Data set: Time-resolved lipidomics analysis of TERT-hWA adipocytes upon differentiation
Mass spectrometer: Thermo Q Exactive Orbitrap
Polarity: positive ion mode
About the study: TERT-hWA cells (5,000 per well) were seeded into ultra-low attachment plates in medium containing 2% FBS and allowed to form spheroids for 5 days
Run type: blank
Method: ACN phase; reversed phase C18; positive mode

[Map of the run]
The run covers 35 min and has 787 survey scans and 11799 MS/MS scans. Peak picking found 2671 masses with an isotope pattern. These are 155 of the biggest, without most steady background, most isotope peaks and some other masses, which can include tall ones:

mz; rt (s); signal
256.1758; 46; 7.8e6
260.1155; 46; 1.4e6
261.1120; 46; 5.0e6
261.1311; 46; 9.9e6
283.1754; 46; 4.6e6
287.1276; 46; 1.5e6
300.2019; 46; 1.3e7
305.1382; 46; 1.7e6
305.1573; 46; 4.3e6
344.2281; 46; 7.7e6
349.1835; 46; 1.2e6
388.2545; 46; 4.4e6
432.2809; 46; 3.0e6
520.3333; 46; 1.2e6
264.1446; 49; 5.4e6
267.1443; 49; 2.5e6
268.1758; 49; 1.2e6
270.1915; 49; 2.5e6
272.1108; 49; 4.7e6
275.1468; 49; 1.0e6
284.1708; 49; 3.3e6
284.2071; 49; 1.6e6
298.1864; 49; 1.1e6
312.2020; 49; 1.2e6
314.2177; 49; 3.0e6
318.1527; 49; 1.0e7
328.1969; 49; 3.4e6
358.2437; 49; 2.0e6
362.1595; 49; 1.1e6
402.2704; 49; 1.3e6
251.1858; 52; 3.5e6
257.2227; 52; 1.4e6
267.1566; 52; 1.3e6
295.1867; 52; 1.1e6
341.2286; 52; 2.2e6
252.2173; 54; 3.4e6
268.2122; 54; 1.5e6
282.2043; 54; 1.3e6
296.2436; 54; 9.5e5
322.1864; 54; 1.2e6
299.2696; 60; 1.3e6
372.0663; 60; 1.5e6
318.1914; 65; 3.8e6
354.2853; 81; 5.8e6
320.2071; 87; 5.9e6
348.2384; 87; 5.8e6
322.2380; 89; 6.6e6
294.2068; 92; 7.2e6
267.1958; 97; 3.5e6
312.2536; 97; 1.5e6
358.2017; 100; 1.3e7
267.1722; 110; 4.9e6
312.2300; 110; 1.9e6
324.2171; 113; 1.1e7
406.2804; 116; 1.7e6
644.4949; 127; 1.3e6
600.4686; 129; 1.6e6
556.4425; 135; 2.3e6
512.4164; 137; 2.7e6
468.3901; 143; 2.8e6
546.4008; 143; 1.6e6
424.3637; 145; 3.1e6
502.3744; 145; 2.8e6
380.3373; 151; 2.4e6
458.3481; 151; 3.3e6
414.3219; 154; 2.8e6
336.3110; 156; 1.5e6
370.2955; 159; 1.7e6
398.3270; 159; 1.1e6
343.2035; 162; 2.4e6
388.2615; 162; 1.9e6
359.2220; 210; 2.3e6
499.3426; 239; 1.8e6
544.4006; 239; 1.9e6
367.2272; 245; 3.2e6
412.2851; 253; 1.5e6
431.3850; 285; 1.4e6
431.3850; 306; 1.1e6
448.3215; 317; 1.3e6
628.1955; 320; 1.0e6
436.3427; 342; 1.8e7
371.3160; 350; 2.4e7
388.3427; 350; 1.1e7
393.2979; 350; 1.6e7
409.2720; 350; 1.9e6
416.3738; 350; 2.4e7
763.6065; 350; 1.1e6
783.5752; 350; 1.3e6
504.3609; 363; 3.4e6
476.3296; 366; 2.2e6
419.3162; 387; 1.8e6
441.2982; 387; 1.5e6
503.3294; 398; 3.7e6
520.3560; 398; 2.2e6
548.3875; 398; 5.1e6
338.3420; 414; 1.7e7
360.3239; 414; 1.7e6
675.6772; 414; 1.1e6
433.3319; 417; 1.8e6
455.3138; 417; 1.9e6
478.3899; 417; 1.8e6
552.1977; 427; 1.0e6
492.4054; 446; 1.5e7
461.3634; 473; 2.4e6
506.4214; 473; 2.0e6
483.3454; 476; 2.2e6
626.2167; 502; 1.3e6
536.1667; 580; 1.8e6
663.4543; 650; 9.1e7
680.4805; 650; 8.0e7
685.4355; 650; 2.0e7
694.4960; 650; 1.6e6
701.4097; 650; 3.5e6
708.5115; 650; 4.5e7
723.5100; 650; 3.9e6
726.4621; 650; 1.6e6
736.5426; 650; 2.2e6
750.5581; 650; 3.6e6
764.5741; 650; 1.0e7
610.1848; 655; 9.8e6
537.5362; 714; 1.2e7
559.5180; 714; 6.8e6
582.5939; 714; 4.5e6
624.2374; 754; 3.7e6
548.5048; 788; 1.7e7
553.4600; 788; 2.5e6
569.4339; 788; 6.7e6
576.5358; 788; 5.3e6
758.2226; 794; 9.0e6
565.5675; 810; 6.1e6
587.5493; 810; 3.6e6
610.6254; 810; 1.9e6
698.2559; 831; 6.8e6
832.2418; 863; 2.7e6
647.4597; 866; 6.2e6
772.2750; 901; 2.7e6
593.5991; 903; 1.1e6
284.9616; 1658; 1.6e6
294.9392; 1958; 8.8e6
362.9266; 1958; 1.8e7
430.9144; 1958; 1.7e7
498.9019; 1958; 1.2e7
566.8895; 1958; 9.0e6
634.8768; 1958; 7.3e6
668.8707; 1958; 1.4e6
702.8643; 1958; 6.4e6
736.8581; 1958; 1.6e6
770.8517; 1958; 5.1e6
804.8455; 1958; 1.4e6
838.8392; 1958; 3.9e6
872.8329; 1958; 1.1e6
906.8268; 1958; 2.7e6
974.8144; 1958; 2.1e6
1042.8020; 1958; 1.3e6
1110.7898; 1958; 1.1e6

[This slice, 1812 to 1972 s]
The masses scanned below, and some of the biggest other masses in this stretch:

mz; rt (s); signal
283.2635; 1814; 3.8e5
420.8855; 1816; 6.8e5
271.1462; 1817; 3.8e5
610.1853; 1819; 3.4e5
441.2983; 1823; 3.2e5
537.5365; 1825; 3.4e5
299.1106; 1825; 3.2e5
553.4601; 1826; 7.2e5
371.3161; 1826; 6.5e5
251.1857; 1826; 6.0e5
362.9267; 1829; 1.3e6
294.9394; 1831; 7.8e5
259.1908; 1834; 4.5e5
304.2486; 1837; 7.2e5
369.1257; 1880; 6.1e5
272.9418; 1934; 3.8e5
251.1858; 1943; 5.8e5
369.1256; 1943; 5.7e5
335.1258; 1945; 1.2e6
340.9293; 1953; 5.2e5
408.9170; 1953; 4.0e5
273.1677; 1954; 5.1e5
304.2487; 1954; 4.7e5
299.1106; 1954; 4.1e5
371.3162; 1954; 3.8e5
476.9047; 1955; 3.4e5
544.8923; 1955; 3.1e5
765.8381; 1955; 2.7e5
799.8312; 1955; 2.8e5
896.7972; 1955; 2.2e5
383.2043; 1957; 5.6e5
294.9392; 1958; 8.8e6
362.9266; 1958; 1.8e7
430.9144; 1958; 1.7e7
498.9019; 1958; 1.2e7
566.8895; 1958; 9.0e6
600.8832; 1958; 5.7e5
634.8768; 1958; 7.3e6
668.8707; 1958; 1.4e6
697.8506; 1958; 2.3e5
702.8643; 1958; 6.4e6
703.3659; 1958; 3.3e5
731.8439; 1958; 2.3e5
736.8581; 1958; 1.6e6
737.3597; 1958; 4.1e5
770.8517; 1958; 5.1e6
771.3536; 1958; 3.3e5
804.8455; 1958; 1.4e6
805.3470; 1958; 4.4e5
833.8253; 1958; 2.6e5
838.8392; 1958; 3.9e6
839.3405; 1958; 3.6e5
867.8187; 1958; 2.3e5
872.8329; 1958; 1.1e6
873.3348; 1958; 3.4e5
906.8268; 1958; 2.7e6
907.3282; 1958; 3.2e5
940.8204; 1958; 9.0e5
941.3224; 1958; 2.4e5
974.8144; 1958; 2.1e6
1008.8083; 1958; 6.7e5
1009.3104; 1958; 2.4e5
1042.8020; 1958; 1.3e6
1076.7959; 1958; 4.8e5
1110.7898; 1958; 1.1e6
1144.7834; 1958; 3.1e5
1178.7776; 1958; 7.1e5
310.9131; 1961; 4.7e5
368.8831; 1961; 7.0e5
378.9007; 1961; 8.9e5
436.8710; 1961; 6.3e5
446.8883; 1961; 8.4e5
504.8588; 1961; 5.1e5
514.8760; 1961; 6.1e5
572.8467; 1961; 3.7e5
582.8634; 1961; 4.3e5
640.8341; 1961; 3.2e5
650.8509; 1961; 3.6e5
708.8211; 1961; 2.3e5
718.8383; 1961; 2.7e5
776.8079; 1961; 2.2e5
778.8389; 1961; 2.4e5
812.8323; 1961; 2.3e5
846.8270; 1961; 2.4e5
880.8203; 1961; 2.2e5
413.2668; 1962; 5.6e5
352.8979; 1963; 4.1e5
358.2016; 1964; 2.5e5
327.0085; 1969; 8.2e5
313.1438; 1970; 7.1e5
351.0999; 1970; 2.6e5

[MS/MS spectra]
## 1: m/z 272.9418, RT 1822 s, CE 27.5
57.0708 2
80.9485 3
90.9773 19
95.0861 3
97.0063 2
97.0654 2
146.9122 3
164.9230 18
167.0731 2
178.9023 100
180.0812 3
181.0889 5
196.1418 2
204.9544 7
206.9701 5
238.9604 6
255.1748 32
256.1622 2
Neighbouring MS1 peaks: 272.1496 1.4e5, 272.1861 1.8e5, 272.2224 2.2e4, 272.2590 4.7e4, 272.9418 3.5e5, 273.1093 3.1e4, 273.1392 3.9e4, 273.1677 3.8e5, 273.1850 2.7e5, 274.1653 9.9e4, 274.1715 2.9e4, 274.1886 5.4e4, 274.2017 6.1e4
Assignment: Likely inorganic or metal-containing ion. Estimated probability 0.80. The spectrum may be mixed.

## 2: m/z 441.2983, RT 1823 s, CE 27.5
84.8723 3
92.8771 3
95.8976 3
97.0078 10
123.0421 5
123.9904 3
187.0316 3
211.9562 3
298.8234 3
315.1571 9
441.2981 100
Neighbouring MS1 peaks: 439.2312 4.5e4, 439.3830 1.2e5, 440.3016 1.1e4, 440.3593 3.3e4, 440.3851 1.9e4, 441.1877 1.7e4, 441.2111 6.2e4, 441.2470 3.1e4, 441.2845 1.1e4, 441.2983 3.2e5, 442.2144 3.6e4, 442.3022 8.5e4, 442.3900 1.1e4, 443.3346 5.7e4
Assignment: Ion formula probably C26H42NaO4+. This scan alone may not settle the call.

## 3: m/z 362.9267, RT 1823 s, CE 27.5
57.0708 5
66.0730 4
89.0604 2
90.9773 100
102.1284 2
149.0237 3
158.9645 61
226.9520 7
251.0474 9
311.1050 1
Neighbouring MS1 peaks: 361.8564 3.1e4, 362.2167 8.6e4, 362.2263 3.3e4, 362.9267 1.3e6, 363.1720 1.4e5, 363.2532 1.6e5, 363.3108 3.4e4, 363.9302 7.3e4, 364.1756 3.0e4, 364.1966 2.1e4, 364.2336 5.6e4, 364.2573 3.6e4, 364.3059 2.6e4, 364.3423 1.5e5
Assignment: Likely salt cluster ion. Estimated probability 0.94.

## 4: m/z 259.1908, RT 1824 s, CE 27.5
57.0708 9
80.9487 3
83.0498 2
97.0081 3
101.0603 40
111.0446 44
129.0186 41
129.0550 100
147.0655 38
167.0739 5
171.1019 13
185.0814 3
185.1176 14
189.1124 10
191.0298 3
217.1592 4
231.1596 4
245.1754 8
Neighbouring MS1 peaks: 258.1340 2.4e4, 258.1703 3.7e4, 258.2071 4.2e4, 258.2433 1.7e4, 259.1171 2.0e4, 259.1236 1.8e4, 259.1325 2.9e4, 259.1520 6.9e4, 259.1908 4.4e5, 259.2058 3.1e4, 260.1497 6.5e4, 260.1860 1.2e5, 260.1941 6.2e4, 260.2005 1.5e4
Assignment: Ion C14H27O4+, likely [M+H]+ of C14H26O4; structure open. Estimated probability 1.00. Class: Fatty Acyls.
Annotated peaks: 57.0708 C4H9+ | 101.0603 C5H9O2+ | 111.0446 C6H7O2+ | 129.0550 C6H9O3+ | 147.0655 C6H11O4+ | 171.1019 C9H15O3+ (loss of C5H12O) | 185.1176 C10H17O3+ (loss of C4H10O) | 189.1124 C9H17O4+ (loss of C5H10) | 231.1596 C12H23O4+ (loss of C2H4) | 245.1754 C13H25O4+ (loss of CH2)

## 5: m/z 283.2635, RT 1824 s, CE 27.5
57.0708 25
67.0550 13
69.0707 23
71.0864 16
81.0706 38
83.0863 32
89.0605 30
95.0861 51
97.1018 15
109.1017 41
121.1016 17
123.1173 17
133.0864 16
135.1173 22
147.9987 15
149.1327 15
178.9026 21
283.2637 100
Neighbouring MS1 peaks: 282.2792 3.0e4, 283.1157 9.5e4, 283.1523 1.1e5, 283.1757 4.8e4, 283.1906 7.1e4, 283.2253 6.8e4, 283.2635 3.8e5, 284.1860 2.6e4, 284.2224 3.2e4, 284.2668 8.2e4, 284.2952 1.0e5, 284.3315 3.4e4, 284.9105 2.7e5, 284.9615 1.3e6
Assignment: Ion C18H35O2+, likely [M+H]+ of C18H34O2; structure open. Estimated probability 0.79. The spectrum may be mixed.
Annotated peaks: 57.0708 C4H9+ | 67.0550 C5H7+ | 69.0707 C5H9+ | 71.0864 C5H11+ | 81.0706 C6H9+ | 83.0863 C6H11+ | 95.0861 C7H11+ | 97.1018 C7H13+ | 109.1017 C8H13+ | 121.1016 C9H13+ | 123.1173 C9H15+ | 135.1173 C10H15+ | 149.1327 C11H17+ | 283.2637 C18H35O2+ precursor

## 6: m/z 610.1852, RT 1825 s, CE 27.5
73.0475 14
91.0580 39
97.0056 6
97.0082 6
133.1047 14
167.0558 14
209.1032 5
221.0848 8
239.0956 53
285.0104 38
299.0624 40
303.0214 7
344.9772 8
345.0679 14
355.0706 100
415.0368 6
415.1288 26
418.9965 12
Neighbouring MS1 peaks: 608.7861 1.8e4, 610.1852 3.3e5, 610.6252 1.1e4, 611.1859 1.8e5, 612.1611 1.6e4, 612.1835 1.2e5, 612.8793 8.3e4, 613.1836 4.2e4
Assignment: Likely siloxane background ion. Estimated probability 0.95.

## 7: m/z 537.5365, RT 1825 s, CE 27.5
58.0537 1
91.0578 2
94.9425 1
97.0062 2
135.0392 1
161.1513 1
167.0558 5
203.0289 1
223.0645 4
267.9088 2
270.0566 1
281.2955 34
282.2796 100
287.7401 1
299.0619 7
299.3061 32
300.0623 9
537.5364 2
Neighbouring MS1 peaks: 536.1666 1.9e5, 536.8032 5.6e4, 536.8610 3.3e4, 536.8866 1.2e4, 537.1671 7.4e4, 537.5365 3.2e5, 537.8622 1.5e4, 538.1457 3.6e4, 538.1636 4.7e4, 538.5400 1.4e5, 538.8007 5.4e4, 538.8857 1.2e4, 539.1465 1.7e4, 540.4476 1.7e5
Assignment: Likely N-[2-(hexadecanoylamino)ethyl]hexadecanamide, CCCCCCCCCCCCCCCC(=O)NCCNC(=O)CCCCCCCCCCCCCCC or a close isomer (C34H68N2O2, [M+H]+). Estimated probability 0.73. Class: Fatty Acyls.
Annotated peaks: 281.2955 C18H37N2+ | 282.2796 C18H36NO+ | 299.3061 C18H39N2O+ | 537.5364 C34H69N2O2+ precursor

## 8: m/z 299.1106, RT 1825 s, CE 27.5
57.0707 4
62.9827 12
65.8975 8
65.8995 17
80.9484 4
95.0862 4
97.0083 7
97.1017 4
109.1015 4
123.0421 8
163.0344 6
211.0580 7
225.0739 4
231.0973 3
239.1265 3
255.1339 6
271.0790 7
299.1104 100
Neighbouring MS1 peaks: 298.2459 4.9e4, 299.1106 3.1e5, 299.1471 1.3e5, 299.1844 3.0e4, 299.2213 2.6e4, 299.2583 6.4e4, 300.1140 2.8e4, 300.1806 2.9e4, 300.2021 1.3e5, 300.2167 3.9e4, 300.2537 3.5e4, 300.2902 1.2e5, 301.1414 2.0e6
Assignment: Ion C12H20NaO7+, likely [M+Na]+ of C12H20O7; structure open. The spectrum may be mixed.

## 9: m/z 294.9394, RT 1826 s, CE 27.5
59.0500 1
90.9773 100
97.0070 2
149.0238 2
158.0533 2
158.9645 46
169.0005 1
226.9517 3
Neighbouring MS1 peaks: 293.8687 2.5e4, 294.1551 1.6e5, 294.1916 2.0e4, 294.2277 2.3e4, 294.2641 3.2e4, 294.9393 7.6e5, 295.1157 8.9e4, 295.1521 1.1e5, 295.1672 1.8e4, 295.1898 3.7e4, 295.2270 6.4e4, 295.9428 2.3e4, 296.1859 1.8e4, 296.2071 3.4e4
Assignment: Likely salt cluster ion. Estimated probability 0.80.

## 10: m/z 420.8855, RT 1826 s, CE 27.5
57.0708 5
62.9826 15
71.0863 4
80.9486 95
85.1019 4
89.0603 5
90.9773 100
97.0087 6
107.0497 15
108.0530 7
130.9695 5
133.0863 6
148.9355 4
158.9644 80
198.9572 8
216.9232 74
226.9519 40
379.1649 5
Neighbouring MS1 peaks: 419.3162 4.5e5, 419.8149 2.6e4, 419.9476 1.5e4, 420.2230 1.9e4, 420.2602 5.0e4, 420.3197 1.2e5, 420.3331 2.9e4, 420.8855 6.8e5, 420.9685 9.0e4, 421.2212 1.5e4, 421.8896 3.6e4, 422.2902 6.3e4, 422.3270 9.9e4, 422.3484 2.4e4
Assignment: Likely inorganic or metal-containing ion. Estimated probability 0.80.

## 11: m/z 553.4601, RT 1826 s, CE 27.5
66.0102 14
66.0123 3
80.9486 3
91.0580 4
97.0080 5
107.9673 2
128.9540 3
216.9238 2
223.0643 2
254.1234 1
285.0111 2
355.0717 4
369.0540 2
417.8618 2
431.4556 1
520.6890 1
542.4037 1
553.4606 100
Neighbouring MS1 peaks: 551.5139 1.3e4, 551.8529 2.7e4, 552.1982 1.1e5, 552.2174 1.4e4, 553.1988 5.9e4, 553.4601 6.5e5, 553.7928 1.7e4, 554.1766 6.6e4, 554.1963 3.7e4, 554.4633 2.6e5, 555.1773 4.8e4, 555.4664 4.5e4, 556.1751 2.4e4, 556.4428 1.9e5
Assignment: Composition C35H62NaO3+; not identified further. This ion alone may not settle the call.

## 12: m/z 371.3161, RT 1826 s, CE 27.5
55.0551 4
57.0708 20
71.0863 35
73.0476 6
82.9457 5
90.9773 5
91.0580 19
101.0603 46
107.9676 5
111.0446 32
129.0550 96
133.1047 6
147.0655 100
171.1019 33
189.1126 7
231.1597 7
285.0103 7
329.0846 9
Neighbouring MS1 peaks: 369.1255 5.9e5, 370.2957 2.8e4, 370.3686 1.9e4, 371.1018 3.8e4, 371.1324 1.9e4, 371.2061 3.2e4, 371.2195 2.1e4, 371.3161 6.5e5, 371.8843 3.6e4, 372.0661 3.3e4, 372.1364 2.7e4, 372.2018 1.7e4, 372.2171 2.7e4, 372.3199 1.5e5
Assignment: Tentatively Di(2-ethylhexyl) adipate, CCCCC(CC)COC(=O)CCCCC(=O)OCC(CC)CCCC (C22H42O4, [M+H]+). Estimated probability 0.67. Class: Fatty Acyls.
Chance of each structure for C22H42O4 [M+H]+: Di(2-ethylhexyl) adipate, CCCCC(CC)COC(=O)CCCCC(=O)OCC(CC)CCCC (0.67) | Dioctyl adipate, CCCCCCCCOC(=O)CCCCC(=O)OCCCCCCCC (0.08) | not listed (0.25)
Annotated peaks: 55.0551 C4H7+ | 57.0708 C4H9+ | 71.0863 C5H11+ | 101.0603 C5H9O2+ | 111.0446 C6H7O2+ | 129.0550 C6H9O3+ | 147.0655 C6H11O4+ | 171.1019 C9H15O3+ | 189.1126 C9H17O4+ | 231.1597 C12H23O4+

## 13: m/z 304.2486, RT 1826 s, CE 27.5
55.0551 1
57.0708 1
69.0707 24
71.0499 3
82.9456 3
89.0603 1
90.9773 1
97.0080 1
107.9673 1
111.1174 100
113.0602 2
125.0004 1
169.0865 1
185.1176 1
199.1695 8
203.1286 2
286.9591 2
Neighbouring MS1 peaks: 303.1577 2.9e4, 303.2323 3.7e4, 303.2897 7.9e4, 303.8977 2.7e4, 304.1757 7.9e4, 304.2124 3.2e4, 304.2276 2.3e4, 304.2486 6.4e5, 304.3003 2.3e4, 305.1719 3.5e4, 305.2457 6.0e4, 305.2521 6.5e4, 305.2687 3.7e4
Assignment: Likely 2,2,4-Trimethyl-1,3-pentadienol diisobutyrate, CC(C)C(=O)OCC(C)(C)C(OC(=O)C(C)C)C(C)C (C16H30O4, [M+NH4]+). Estimated probability 0.88. Class: Carboxylic acids and derivatives.
Chance of each structure for C16H30O4 [M+NH4]+: 2,2,4-Trimethyl-1,3-pentadienol diisobutyrate, CC(C)C(=O)OCC(C)(C)C(OC(=O)C(C)C)C(C)C (0.88) | (3-butanoyloxy-2,2,4-trimethylpentyl) butanoate, CCCC(=O)OCC(C)(C)C(OC(=O)CCC)C(C)C (0.04) | not listed (0.08)
Annotated peaks: 69.0707 C5H9+ | 111.1174 C8H15+ | 199.1695 C12H23O2+

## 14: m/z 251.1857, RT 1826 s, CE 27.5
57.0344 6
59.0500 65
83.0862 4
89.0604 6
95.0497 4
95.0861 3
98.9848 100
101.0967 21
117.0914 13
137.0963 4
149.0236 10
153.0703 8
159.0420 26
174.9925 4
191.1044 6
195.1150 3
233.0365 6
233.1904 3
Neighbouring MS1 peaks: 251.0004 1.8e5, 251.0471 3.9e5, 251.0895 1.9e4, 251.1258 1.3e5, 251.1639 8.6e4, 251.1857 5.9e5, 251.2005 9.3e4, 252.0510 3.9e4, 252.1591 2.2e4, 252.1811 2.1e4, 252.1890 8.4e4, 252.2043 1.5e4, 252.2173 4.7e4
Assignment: Ion C12H27O5+, likely [M+H]+ of C12H26O5; structure open. The spectrum may be mixed.

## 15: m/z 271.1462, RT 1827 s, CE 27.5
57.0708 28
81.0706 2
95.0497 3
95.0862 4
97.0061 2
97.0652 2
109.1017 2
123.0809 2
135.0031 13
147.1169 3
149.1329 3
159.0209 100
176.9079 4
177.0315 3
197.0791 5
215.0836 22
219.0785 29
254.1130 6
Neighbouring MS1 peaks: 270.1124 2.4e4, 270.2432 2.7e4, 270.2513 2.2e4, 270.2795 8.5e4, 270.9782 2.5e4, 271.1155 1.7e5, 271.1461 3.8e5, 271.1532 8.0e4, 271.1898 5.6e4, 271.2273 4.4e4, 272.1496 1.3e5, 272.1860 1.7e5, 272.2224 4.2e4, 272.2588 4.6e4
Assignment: Ion C14H24O3P+, likely [M+H]+ of C14H23O3P; structure open. Estimated probability 0.81. Class: Benzene and substituted derivatives. This scan alone may not settle the call. The spectrum may be mixed.
Chance of each structure for C14H23O3P [M+H]+: (2,4-ditert-butylphenyl) dihydrogen phosphite, CC(C)(C)c1ccc(OP(O)O)c(C(C)(C)C)c1 (0.29) | not listed (0.71)
Annotated peaks: 57.0708 C4H9+ | 95.0862 C7H11+ | 159.0209 C6H8O3P+ | 215.0836 C10H16O3P+ (loss of C4H8)

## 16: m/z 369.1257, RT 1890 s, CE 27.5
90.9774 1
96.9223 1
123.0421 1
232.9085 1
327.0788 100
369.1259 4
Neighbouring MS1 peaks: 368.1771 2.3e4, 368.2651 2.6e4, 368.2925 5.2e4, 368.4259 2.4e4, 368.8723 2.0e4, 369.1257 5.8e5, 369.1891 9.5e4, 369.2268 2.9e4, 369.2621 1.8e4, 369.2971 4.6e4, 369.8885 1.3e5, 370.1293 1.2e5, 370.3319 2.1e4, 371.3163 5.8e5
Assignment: Likely 2-Isopropylphenyl diphenyl phosphate, CC(C)c1ccccc1OP(=O)(Oc1ccccc1)Oc1ccccc1 or a close isomer (C21H21O4P, [M+H]+). Estimated probability 0.72.
Chance of each structure for C21H21O4P [M+H]+: 2-Isopropylphenyl diphenyl phosphate, CC(C)c1ccccc1OP(=O)(Oc1ccccc1)Oc1ccccc1 (0.24) | diphenyl (4-propan-2-ylphenyl) phosphate, CC(C)c1ccc(OP(=O)(Oc2ccccc2)Oc2ccccc2)cc1 (0.09) | diphenyl (3-propan-2-ylphenyl) phosphate, CC(C)c1cccc(OP(=O)(Oc2ccccc2)Oc2ccccc2)c1 (0.04) | not listed (0.63)
Annotated peaks: 327.0788 C18H16O4P+ (loss of C3H6) | 369.1259 C21H22O4P+ precursor

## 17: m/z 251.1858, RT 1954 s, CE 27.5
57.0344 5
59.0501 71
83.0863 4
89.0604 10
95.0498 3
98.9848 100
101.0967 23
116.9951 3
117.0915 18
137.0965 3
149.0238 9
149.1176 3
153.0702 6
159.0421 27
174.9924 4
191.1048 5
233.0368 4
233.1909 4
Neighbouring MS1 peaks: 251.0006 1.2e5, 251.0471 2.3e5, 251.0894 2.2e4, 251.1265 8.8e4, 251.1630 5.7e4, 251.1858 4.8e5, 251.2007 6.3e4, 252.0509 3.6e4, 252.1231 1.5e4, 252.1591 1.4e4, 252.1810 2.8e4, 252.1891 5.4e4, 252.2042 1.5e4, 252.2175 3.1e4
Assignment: Ion C12H27O5+, likely [M+H]+ of C12H26O5; structure open. The spectrum may be mixed.

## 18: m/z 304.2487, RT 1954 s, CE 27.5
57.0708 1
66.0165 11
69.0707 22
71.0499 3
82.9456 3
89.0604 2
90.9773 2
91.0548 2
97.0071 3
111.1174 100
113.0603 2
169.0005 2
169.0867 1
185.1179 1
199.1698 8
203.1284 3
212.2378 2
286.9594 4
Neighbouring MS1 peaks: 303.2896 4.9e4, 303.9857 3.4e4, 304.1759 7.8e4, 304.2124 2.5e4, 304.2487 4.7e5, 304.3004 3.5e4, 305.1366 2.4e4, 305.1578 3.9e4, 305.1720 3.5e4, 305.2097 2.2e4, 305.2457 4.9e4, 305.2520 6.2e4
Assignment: Likely 2,2,4-Trimethyl-1,3-pentadienol diisobutyrate, CC(C)C(=O)OCC(C)(C)C(OC(=O)C(C)C)C(C)C (C16H30O4, [M+NH4]+). Estimated probability 0.87. Class: Carboxylic acids and derivatives.
Chance of each structure for C16H30O4 [M+NH4]+: 2,2,4-Trimethyl-1,3-pentadienol diisobutyrate, CC(C)C(=O)OCC(C)(C)C(OC(=O)C(C)C)C(C)C (0.87) | (3-butanoyloxy-2,2,4-trimethylpentyl) butanoate, CCCC(=O)OCC(C)(C)C(OC(=O)CCC)C(C)C (0.04) | not listed (0.09)
Annotated peaks: 69.0707 C5H9+ | 111.1174 C8H15+ | 199.1698 C12H23O2+

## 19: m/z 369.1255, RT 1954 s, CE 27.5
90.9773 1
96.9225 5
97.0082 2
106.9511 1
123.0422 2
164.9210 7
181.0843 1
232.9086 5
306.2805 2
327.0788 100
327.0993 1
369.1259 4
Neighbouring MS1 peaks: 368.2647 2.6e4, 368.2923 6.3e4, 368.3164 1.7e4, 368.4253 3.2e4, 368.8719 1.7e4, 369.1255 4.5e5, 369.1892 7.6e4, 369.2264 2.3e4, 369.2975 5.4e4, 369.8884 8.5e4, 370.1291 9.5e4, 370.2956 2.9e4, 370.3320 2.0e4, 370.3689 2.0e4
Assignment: Tentatively 2-Isopropylphenyl diphenyl phosphate, CC(C)c1ccccc1OP(=O)(Oc1ccccc1)Oc1ccccc1 (C21H21O4P, [M+H]+). Estimated probability 0.56. Class: Organic phosphoric acids and derivatives.
Chance of each structure for C21H21O4P [M+H]+: 2-Isopropylphenyl diphenyl phosphate, CC(C)c1ccccc1OP(=O)(Oc1ccccc1)Oc1ccccc1 (0.56) | diphenyl (4-propan-2-ylphenyl) phosphate, CC(C)c1ccc(OP(=O)(Oc2ccccc2)Oc2ccccc2)cc1 (0.16) | not listed (0.28)
Annotated peaks: 327.0788 C18H16O4P+ (loss of C3H6) | 369.1259 C21H22O4P+ precursor

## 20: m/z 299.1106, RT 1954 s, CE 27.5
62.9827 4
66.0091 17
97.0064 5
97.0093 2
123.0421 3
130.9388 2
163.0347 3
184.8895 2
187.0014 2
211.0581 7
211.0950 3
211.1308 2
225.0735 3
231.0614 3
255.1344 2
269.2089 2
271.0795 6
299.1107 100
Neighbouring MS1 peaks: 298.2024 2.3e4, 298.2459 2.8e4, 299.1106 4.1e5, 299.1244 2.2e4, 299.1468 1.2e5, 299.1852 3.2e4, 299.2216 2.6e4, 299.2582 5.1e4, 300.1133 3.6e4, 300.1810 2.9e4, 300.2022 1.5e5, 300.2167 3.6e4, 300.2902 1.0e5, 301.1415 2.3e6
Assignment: Composition C12H20NaO7+; not identified further. This scan alone may not settle the call.

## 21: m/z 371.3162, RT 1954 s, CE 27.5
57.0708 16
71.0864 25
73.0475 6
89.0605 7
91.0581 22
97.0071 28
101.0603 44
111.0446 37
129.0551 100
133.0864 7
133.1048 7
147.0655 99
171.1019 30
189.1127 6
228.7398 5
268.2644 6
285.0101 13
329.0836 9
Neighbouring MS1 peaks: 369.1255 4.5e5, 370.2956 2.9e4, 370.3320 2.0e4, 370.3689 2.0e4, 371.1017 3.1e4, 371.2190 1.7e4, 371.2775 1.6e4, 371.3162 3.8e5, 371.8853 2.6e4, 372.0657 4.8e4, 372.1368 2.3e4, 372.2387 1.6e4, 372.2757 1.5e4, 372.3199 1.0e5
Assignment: Likely Di(2-ethylhexyl) adipate, CCCCC(CC)COC(=O)CCCCC(=O)OCC(CC)CCCC (C22H42O4, [M+H]+). Estimated probability 0.86. Class: Fatty Acyls.
Chance of each structure for C22H42O4 [M+H]+: Di(2-ethylhexyl) adipate, CCCCC(CC)COC(=O)CCCCC(=O)OCC(CC)CCCC (0.86) | not listed (0.14)
Annotated peaks: 57.0708 C4H9+ (*CCCC) | 71.0864 C5H11+ | 101.0603 C5H9O2+ | 111.0446 C6H7O2+ | 129.0551 C6H9O3+ | 147.0655 C6H11O4+ | 171.1019 C9H15O3+ | 189.1127 C9H17O4+

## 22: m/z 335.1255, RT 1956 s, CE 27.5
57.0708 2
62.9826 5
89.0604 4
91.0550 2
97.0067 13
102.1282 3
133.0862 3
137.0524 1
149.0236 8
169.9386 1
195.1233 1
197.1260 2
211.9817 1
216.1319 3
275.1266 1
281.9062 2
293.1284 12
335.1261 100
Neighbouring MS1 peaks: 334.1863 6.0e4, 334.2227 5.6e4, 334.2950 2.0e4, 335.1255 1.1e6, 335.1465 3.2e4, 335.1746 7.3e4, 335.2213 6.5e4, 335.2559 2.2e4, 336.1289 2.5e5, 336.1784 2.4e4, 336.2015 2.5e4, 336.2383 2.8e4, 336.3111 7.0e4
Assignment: Composition C19H20NaO4+; not identified further. This ion alone may not settle the call.

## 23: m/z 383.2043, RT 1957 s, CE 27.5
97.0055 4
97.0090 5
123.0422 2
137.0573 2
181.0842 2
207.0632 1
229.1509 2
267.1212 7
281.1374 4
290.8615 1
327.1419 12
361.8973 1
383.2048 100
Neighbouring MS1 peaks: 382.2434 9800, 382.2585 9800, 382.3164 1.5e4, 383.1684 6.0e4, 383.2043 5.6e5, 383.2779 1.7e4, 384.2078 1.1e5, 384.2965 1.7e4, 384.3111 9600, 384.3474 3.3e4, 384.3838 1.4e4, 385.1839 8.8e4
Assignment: Likely Tributyl citrate, CCCCOC(=O)CC(O)(CC(=O)OCCCC)C(=O)OCCCC (C18H32O7, [M+Na]+). Estimated probability 0.83. Class: Carboxylic acids and derivatives.
Chance of each structure for C18H32O7 [M+Na]+: Tributyl citrate, CCCCOC(=O)CC(O)(CC(=O)OCCCC)C(=O)OCCCC (0.83) | tris(2-methylpropyl) 2-hydroxypropane-1,2,3-tricarboxylate, CC(C)COC(=O)CC(O)(CC(=O)OCC(C)C)C(=O)OCC(C)C (0.05) | not listed (0.12)
Annotated peaks: 123.0422 C5H8NaO2+ | 137.0573 C6H10NaO2+ | 181.0842 C8H14NaO3+ | 207.0632 C9H12NaO4+ | 267.1212 C12H20NaO5+ | 281.1374 C13H22NaO5+ | 327.1419 C14H24NaO7+ (loss of C4H8) | 383.2048 C18H32NaO7+ precursor

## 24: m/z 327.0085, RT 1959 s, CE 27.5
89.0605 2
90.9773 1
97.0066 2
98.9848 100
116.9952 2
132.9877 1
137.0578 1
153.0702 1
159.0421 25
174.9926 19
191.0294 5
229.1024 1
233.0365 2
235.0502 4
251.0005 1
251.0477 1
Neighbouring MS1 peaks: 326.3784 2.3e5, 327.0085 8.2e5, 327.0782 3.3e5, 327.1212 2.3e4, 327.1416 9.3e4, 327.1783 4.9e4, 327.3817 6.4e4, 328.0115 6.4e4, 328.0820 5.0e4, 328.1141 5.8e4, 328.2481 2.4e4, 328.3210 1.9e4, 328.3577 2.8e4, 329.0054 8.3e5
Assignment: Ion formula probably C9H19Cl3O4P+.

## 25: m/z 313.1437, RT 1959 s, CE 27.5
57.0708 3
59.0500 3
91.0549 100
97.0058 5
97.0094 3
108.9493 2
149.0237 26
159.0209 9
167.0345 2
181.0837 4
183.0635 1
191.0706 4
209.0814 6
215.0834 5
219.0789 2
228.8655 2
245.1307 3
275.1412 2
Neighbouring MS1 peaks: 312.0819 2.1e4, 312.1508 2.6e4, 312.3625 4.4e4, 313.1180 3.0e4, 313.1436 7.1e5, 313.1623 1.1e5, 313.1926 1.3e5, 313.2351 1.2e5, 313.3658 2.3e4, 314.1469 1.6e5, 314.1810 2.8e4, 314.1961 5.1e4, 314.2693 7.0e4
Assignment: Likely Benzyl butyl phthalate, CCCCOC(=O)c1ccccc1C(=O)OCc1ccccc1 or a close isomer (C19H20O4, [M+H]+). Estimated probability 0.83. Class: Benzene and substituted derivatives.
Annotated peaks: 91.0549 C7H7+ | 149.0237 C8H5O3+ | 209.0814 C11H13O4+

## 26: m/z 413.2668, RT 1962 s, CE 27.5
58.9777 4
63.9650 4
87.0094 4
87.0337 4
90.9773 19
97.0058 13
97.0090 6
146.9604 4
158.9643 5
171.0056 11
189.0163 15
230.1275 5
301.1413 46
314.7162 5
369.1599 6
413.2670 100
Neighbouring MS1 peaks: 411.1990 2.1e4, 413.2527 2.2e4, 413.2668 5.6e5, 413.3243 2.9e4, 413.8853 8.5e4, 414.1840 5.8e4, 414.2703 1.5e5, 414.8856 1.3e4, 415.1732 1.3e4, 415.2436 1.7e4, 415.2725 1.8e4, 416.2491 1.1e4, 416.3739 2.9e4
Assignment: [M+Na]+ of C24H38O4; a weak lead is Diisooctyl phthalate, CC(C)CCCCCOC(=O)c1ccccc1C(=O)OCCCCCC(C)C or something close to it. Estimated probability 0.63. Class: Benzene and substituted derivatives.
Annotated peaks: 189.0163 C8H6NaO4+ | 230.1275 C13H19NaO2+• | 301.1413 C16H22NaO4+ | 413.2670 C24H38NaO4+ precursor

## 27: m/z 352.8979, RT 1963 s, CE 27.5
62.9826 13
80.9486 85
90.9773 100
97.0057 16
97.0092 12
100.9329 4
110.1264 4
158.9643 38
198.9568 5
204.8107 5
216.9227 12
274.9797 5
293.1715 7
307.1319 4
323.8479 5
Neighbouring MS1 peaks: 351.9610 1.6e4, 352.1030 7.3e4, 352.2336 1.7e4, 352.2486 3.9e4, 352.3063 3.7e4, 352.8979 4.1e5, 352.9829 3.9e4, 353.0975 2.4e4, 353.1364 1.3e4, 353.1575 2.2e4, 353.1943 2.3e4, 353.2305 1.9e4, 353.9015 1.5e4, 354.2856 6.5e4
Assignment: Likely inorganic or metal-containing ion. Estimated probability 0.80.

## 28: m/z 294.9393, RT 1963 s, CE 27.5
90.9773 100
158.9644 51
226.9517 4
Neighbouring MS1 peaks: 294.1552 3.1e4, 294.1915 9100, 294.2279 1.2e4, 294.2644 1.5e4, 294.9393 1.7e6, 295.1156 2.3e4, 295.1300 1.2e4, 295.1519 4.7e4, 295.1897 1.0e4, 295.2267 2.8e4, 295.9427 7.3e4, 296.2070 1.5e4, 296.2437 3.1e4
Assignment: Likely salt cluster ion. Estimated probability 0.80.

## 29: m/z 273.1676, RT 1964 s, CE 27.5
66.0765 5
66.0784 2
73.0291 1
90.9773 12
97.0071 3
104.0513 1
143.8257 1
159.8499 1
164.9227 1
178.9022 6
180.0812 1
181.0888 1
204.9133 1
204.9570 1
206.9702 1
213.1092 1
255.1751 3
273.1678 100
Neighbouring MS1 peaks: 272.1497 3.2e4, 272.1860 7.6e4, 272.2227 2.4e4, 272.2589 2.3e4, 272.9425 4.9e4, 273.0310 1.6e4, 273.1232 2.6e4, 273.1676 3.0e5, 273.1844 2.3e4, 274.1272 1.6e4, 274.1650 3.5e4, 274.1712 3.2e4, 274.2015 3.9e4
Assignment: Composition C12H26NaO5+; not identified further. This ion alone may not settle the call.

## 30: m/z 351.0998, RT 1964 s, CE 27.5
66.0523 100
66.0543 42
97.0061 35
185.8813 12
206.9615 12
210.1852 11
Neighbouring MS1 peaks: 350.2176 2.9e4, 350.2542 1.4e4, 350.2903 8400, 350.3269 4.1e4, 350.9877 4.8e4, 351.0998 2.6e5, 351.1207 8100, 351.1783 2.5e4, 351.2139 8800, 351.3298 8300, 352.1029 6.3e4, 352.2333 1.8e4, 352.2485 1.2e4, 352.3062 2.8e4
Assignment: Ion formula probably C19H20KO4+. This ion alone may not settle the call. Much of the strong signal is not assigned to this ion.

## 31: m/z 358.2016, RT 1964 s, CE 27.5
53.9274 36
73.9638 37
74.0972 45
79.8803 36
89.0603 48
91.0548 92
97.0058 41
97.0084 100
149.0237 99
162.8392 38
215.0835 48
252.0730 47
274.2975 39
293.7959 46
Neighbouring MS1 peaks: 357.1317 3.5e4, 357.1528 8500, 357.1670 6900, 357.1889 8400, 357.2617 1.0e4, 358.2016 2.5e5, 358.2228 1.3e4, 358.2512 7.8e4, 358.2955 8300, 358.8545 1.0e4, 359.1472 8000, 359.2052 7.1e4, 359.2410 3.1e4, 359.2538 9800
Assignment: Ion formula probably C21H28NO4+. This scan alone may not settle the call. Much of the strong signal is not assigned to this ion.

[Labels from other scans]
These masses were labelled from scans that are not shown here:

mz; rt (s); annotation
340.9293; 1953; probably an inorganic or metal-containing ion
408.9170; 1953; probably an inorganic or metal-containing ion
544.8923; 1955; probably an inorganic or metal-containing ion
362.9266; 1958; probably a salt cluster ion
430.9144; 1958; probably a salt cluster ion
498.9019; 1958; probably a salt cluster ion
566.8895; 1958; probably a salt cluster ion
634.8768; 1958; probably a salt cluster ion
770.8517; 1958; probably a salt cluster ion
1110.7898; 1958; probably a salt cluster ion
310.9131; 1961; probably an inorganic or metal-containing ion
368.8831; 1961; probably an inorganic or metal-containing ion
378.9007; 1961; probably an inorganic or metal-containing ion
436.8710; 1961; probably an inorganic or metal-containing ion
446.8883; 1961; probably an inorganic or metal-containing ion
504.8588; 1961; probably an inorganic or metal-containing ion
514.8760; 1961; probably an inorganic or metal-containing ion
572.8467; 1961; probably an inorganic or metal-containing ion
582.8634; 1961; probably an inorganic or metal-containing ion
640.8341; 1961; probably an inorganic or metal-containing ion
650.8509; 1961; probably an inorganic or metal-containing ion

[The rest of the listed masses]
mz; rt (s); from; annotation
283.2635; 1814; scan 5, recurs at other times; probably C18H34O2 [M+H]+ (the spectrum may be mixed) (perhaps background, or a peak's tail)
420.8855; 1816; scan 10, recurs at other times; probably an inorganic or metal-containing ion (perhaps background, or a peak's tail)
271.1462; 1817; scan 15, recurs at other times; probably C14H23O3P [M+H]+ (the spectrum may be mixed) (perhaps background, or a peak's tail)
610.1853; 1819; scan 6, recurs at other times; probably a siloxane background ion (perhaps background, or a peak's tail)
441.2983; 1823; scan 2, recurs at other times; tentatively C26H42NaO4+ (perhaps background, or a peak's tail)
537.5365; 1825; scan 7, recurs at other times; likely N-[2-(hexadecanoylamino)ethyl]hexadecanamide or an isomer, C34H68N2O2 [M+H]+, usually a lab contaminant (perhaps background, or a peak's tail)
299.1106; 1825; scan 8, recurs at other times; probably C12H20O7 [M+Na]+ (the spectrum may be mixed) (perhaps background, or a peak's tail)
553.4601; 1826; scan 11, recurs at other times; probably C35H62NaO3+ (perhaps background, or a peak's tail)
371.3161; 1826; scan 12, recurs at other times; tentatively Di(2-ethylhexyl) adipate, C22H42O4 [M+H]+, usually a lab contaminant (perhaps background, or a peak's tail)
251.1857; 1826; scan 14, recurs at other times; probably C12H26O5 [M+H]+ (the spectrum may be mixed) (perhaps background, or a peak's tail)
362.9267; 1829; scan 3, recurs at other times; probably a salt cluster ion (perhaps background, or a peak's tail)
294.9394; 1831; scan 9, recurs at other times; probably a salt cluster ion (perhaps background, or a peak's tail)
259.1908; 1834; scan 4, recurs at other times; probably C14H26O4 [M+H]+ (perhaps background, or a peak's tail)
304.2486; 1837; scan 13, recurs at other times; likely 2,2,4-Trimethyl-1,3-pentadienol diisobutyrate, C16H30O4 [M+NH4]+, usually a lab contaminant (perhaps background, or a peak's tail)
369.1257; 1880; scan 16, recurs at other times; likely 2-Isopropylphenyl diphenyl phosphate or an isomer, C21H21O4P [M+H]+, usually a lab contaminant (perhaps background, or a peak's tail)
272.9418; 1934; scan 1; probably an inorganic or metal-containing ion
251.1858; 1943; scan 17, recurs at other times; probably C12H26O5 [M+H]+ (the spectrum may be mixed) (perhaps background, or a peak's tail)
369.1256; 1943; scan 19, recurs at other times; tentatively 2-Isopropylphenyl diphenyl phosphate, C21H21O4P [M+H]+, usually a lab contaminant (perhaps background, or a peak's tail)
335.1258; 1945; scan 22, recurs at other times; probably C19H20NaO4+ (perhaps background, or a peak's tail)
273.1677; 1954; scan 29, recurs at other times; probably C12H26NaO5+ (perhaps background, or a peak's tail)
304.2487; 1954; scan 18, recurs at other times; likely 2,2,4-Trimethyl-1,3-pentadienol diisobutyrate, C16H30O4 [M+NH4]+, usually a lab contaminant (perhaps background, or a peak's tail)
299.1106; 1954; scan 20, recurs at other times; probably C12H20NaO7+ (perhaps background, or a peak's tail)
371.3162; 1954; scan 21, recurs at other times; likely Di(2-ethylhexyl) adipate, C22H42O4 [M+H]+, usually a lab contaminant (perhaps background, or a peak's tail)
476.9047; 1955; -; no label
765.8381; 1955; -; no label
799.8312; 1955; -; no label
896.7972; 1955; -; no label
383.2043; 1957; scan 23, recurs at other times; likely Tributyl citrate, C18H32O7 [M+Na]+, usually a lab contaminant (perhaps background, or a peak's tail)
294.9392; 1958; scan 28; probably a salt cluster ion
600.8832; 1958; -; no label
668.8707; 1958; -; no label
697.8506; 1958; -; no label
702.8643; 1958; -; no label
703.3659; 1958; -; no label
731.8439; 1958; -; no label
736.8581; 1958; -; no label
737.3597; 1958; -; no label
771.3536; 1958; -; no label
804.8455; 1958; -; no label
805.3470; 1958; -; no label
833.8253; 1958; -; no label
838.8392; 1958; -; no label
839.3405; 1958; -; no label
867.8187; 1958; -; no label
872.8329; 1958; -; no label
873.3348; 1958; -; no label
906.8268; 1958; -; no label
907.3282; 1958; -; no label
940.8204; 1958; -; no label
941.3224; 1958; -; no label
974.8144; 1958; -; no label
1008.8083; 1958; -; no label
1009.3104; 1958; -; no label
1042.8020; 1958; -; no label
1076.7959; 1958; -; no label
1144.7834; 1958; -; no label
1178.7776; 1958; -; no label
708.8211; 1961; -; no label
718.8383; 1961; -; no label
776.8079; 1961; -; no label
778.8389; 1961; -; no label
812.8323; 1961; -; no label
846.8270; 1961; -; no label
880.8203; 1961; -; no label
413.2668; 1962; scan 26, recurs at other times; tentatively Diisooctyl phthalate or an isomer, C24H38O4 [M+Na]+, usually a lab contaminant (perhaps background, or a peak's tail)
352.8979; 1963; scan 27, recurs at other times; probably an inorganic or metal-containing ion (perhaps background, or a peak's tail)
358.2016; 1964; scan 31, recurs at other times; tentatively C21H28NO4+ (the spectrum may be mixed) (perhaps background, or a peak's tail)
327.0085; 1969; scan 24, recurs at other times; tentatively C9H19Cl3O4P+ (perhaps background, or a peak's tail)
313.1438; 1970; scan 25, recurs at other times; likely Benzyl butyl phthalate or an isomer, C19H20O4 [M+H]+, usually a lab contaminant (perhaps background, or a peak's tail)
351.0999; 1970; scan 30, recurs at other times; tentatively C19H20KO4+ (the spectrum may be mixed) (perhaps background, or a peak's tail)